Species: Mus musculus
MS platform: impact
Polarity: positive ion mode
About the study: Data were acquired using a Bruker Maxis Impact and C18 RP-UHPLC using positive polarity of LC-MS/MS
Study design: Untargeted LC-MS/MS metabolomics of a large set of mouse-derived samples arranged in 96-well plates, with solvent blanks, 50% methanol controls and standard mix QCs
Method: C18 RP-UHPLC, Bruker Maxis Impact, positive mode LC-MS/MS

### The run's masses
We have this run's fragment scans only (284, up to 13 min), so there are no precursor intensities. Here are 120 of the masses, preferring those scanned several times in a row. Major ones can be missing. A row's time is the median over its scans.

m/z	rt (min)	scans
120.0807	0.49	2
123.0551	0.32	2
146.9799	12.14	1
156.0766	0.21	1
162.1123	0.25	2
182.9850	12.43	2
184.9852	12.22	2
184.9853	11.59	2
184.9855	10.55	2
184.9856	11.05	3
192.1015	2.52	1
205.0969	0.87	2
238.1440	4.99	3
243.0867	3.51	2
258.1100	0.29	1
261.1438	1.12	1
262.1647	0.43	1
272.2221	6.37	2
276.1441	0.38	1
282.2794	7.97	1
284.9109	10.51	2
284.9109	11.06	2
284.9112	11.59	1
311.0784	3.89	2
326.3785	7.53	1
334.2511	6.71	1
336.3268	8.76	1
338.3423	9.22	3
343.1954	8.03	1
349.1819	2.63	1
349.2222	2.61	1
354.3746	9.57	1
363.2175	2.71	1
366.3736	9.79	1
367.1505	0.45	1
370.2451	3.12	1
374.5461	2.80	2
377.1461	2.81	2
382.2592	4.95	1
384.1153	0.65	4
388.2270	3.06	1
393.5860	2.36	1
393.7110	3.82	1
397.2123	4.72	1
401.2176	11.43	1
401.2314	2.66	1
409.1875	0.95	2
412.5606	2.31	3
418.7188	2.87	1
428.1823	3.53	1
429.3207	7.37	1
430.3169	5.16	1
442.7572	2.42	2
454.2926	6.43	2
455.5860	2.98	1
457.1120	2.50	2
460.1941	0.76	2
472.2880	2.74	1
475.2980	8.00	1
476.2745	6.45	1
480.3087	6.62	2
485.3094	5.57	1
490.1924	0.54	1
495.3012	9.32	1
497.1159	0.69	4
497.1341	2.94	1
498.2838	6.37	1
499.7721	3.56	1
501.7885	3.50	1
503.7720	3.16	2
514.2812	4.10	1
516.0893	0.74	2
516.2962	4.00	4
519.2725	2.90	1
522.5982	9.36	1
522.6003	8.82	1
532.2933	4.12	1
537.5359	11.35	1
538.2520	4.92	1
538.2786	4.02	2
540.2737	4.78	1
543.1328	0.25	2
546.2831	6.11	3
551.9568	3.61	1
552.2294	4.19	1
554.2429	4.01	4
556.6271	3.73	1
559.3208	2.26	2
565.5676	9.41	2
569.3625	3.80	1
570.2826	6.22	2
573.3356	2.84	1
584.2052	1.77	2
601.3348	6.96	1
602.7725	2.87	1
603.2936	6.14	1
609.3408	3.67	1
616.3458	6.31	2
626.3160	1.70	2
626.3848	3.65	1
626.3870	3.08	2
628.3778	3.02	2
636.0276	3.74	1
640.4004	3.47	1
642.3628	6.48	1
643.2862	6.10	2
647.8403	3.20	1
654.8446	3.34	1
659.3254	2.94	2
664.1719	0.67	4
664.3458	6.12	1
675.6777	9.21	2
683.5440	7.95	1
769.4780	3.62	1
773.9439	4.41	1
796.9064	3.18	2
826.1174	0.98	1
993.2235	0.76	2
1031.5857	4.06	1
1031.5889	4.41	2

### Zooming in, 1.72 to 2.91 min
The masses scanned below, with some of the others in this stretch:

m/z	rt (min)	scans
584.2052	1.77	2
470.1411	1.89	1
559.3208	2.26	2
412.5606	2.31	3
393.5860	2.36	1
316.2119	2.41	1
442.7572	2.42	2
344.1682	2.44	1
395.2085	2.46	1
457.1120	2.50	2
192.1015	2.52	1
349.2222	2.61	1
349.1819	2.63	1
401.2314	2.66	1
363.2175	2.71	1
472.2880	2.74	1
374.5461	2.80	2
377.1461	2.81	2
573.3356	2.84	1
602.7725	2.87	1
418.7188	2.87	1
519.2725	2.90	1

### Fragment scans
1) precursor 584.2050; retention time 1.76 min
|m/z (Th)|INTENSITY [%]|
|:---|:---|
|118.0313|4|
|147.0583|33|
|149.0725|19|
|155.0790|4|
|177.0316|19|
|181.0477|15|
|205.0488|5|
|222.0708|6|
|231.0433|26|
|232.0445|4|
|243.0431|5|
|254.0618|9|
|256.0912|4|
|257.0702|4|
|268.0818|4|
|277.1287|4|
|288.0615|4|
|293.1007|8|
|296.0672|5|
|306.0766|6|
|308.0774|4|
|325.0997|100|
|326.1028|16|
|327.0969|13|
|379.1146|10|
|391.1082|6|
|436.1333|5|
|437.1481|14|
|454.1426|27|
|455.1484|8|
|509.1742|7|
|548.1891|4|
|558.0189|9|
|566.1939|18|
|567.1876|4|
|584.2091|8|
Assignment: Tentative composition C21H38N5O10S2+.
Annotated peaks:
147.0583 = C5H11N2OS+
205.0488 = C11H9O4+
509.1742 = C19H33N4O8S2+ (C2H5NO2 lost)
566.1939 = C21H36N5O9S2+ (H2O lost)
584.2091 = C21H38N5O10S2+ (precursor)

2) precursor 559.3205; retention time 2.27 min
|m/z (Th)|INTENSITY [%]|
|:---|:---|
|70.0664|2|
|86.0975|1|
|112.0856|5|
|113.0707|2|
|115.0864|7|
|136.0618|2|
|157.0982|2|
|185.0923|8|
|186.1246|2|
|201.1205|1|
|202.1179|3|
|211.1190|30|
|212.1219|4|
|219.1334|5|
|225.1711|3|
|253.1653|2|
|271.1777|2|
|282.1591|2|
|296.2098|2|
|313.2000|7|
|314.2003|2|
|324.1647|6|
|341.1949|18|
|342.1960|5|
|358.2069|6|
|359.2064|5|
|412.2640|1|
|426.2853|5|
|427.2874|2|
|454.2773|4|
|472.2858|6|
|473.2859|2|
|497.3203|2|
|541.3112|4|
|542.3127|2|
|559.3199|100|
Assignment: C23H43N8O8+; most likely C23H42N8O8 as [M+H]+. No structure assigned.
Annotated peaks:
70.0664 = C4H8N+
86.0975 = C5H12N+
112.0856 = C5H10N3+
113.0707 = C5H9N2O+
115.0864 = C5H11N2O+
157.0982 = C7H13N2O2+
185.0923 = C8H13N2O3+
186.1246 = C8H16N3O2+
202.1179 = C8H16N3O3+
225.1711 = C11H21N4O+
282.1591 = C17H20N3O+
454.2773 = C20H36N7O5+ (C3H7NO3 lost)
472.2858 = C20H38N7O6+ (C3H5NO2 lost)
473.2859 = C19H37N8O6+ (C4H6O2 lost)
497.3203 = C22H41N8O5+ (CH2O3 lost)
541.3112 = C23H41N8O7+ (H2O lost)
559.3199 = C23H43N8O8+ (precursor)

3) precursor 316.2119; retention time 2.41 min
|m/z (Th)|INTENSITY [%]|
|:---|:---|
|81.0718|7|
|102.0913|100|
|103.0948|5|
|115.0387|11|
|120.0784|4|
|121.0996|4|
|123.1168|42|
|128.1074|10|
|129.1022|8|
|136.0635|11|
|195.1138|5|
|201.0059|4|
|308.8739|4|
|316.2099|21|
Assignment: C16H30NO5+; most likely C16H29NO5 as [M+H]+. No structure assigned. Class: Fatty Acyls.
Annotated peaks:
102.0913 = C5H12NO+
115.0387 = C5H7O3+
123.1168 = C9H15+ (C7H15NO5 lost)
128.1074 = C7H14NO+ (C9H16O4 lost)
316.2099 = C16H30NO5+ (precursor)
Structure candidates for C16H29NO5 [M+H]+, most likely first:
11% COC(=O)CCC(=O)OCCN1C(C)(C)CC(O)CC1(C)C
3% CC1(C)CC(OC(=O)CCCC(=O)O)CC(C)(C)N1CCO (in silico)
3% COC(=O)CCC(=O)OC1CC(C)(C)N(CCO)C(C)(C)C1 (in silico)
83% other

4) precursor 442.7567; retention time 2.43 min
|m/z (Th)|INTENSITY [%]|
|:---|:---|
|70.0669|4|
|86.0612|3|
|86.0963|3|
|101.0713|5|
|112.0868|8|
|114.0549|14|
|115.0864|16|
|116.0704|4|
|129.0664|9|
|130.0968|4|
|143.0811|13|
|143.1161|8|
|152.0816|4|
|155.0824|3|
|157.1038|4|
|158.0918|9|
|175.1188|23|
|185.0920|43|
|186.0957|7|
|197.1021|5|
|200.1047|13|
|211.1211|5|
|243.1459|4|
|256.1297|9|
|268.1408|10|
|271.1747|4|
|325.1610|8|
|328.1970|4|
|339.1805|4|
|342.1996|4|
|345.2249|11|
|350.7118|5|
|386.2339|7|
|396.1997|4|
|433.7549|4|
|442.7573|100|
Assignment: Low-mass fragments fit 116.0704 C5H10NO2+, 115.0864 C5H11N2O+, 114.0549 C5H8NO2+, 101.0713 C4H9N2O+, 86.0963 C5H12N+, 86.0612 C4H8NO+.

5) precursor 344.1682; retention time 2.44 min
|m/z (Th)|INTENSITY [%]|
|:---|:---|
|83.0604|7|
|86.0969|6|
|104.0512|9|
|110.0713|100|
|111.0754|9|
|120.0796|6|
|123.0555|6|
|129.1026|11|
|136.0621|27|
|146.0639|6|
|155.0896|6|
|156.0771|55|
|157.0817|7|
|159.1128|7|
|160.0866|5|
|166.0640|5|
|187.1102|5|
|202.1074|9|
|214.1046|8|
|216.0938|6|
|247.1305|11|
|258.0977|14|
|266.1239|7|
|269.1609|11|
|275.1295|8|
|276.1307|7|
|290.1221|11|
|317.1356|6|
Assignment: Low-mass fragments fit 86.0969 C5H12N+, 83.0604 C4H7N2+.

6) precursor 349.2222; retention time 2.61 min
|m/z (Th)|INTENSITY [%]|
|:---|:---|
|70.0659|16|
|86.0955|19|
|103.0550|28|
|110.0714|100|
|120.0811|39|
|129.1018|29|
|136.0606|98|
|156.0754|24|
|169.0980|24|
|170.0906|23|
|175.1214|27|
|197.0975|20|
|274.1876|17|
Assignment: Low-mass fragments fit 120.0811 C8H10N+, 103.0550 C8H7+, 86.0955 C5H12N+, 70.0659 C4H8N+. Possible markers: 120.0811 (phenylalanine immonium), 86.0955 (leucine or isoleucine immonium), 70.0659 (proline immonium).

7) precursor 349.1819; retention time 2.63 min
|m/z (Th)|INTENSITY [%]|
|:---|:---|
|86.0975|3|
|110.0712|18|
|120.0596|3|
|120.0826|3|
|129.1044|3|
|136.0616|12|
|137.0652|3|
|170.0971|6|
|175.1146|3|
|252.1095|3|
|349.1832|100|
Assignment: Low-mass fragments fit 170.0971 C12H12N+, 86.0975 C5H12N+.

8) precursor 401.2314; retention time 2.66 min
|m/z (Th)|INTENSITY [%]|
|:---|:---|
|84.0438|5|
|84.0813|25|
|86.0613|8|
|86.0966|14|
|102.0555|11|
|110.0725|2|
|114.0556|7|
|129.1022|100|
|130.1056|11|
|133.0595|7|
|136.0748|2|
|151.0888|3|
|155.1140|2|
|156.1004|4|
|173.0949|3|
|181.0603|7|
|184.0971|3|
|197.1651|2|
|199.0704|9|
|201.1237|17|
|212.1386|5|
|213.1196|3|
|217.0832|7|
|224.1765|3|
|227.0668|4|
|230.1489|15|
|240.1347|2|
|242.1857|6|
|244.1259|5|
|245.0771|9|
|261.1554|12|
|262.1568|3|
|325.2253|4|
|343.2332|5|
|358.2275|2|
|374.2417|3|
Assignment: Low-mass fragments fit 114.0556 C5H8NO2+, 102.0555 C4H8NO2+, 86.0966 C5H12N+, 86.0613 C4H8NO+, 84.0813 C5H10N+. Possible markers: 84.0813 (lysine or pipecolate immonium).

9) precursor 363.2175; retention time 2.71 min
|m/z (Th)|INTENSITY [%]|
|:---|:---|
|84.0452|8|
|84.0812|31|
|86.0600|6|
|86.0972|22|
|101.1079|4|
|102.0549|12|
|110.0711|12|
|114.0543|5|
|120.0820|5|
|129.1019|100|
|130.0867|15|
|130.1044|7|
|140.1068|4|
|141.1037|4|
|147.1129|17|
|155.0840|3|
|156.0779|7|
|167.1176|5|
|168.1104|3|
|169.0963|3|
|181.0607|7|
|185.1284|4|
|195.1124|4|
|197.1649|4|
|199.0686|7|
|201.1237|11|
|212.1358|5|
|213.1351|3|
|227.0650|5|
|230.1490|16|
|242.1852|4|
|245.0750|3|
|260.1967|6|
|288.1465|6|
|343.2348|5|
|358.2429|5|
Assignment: Low-mass fragments fit 102.0549 C4H8NO2+, 86.0972 C5H12N+, 86.0600 C4H8NO+, 84.0812 C5H10N+, 84.0452 C4H6NO+. Possible markers: 86.0972 (leucine or isoleucine immonium), 84.0812 (lysine or pipecolate immonium).

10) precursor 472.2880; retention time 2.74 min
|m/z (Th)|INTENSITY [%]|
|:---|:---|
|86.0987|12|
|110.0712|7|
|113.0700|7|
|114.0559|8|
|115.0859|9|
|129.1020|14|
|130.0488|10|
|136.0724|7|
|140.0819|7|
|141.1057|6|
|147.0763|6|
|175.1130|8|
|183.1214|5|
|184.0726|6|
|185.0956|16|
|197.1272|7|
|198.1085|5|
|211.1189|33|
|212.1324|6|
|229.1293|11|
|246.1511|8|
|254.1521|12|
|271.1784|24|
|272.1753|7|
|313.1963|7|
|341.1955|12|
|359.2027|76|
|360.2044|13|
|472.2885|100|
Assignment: Low-mass fragments fit 115.0859 C5H11N2O+, 114.0559 C5H8NO2+.

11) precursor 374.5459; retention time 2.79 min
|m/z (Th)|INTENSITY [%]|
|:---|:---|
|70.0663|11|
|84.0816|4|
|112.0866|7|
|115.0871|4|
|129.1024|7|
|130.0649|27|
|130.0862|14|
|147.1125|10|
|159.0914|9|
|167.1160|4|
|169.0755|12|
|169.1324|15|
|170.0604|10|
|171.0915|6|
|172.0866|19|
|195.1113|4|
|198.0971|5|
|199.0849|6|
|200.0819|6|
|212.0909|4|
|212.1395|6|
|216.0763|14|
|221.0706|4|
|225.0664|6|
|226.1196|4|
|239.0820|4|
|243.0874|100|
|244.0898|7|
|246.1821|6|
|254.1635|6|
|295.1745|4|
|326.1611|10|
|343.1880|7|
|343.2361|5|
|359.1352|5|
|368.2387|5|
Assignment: Low-mass fragments fit 130.0649 C9H8N+, 70.0663 C4H8N+. Possible markers: 130.0649 (indole methylene).

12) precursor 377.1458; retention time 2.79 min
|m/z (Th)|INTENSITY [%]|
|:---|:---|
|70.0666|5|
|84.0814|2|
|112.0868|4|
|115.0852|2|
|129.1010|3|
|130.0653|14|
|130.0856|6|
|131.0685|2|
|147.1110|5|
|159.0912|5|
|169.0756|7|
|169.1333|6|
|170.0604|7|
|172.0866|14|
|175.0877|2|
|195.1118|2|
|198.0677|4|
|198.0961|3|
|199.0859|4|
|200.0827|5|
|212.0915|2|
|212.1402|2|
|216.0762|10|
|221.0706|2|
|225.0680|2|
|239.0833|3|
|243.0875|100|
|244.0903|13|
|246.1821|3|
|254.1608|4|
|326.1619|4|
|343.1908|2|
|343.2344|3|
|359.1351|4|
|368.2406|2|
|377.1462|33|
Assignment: Likely Riboflavin, Cc1cc2nc3c(=O)[nH]c(=O)nc-3n(CC(O)C(O)C(O)CO)c2cc1C (C17H20N4O6, [M+H]+). Class: Pteridines and derivatives.
Annotated peaks:
130.0653 = C9H8N+
130.0856 = C6H12NO2+
159.0912 = C10H11N2+
169.0756 = C11H9N2+
169.1333 = C9H17N2O+
170.0604 = C11H8NO+
172.0866 = C10H10N3+
199.0859 = C12H11N2O+ (C5H10N2O5 lost)
200.0827 = C11H10N3O+ (C6H11NO5 lost)
216.0762 = C11H10N3O2+ (C6H11NO4 lost)
377.1462 = C17H21N4O6+ (precursor)
Structure candidates for C17H20N4O6 [M+H]+, most likely first:
89% Riboflavin, Cc1cc2nc3c(=O)[nH]c(=O)nc-3n(CC(O)C(O)C(O)CO)c2cc1C
11% other

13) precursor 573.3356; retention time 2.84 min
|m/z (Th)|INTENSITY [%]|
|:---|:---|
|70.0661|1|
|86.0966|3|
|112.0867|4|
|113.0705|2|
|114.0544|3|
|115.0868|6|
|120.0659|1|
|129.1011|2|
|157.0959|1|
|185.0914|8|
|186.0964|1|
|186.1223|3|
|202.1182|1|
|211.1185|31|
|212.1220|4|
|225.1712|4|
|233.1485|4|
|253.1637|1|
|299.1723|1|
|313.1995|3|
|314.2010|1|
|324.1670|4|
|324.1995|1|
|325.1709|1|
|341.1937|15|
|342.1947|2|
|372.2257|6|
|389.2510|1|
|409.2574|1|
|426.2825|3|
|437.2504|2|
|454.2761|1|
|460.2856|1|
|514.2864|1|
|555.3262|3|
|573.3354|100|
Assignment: C24H45N8O8+; most likely C24H44N8O8 as [M+H]+. No structure assigned.
Annotated peaks:
86.0966 = C5H12N+
112.0867 = C5H10N3+
113.0705 = C5H9N2O+
114.0544 = C5H8NO2+
115.0868 = C5H11N2O+
185.0914 = C8H13N2O3+
225.1712 = C11H21N4O+
454.2761 = C20H36N7O5+ (C4H9NO3 lost)
514.2864 = C23H40N5O8+ (CH5N3 lost)
555.3262 = C24H43N8O7+ (H2O lost)
573.3354 = C24H45N8O8+ (precursor)

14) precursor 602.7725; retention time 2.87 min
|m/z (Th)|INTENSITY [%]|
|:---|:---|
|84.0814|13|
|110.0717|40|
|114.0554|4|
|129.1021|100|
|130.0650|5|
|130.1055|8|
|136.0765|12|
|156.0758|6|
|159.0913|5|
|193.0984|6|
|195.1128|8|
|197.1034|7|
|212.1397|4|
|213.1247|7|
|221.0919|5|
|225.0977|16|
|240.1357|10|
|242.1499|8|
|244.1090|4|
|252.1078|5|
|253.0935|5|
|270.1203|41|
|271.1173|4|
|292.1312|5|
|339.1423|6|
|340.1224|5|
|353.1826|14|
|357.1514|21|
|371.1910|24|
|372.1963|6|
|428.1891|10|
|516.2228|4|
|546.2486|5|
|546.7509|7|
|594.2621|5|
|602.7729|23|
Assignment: Low-mass fragments fit 130.0650 C9H8N+, 84.0814 C5H10N+.

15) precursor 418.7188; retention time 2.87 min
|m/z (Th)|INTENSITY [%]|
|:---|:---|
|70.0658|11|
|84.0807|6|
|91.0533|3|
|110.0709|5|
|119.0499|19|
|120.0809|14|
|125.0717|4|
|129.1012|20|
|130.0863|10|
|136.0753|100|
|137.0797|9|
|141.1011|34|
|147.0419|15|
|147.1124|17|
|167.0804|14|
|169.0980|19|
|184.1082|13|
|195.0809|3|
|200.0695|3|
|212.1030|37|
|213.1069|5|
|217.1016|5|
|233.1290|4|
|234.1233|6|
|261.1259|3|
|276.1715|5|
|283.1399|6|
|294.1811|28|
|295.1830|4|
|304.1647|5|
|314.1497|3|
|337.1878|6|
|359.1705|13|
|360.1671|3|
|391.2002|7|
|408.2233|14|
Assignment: Low-mass fragments fit 120.0809 C8H10N+, 84.0807 C5H10N+, 70.0658 C4H8N+.

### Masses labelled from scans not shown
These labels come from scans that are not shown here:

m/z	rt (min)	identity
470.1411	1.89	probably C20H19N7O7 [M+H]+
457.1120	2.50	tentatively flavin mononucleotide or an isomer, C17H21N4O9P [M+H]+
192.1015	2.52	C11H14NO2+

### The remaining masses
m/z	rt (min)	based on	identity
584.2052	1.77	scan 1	tentatively C21H38N5O10S2+
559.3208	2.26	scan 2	probably C23H42N8O8 [M+H]+
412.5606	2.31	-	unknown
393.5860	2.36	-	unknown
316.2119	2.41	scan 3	probably C16H29NO5 [M+H]+
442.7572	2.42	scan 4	unknown
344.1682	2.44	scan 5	unknown
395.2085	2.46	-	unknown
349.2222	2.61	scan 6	unknown
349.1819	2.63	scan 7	unknown
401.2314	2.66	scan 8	unknown
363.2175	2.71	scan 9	unknown
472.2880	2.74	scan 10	unknown
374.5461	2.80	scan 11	unknown
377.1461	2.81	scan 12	likely Riboflavin, C17H20N4O6 [M+H]+
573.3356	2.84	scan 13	probably C24H44N8O8 [M+H]+
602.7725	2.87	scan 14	unknown
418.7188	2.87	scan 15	unknown
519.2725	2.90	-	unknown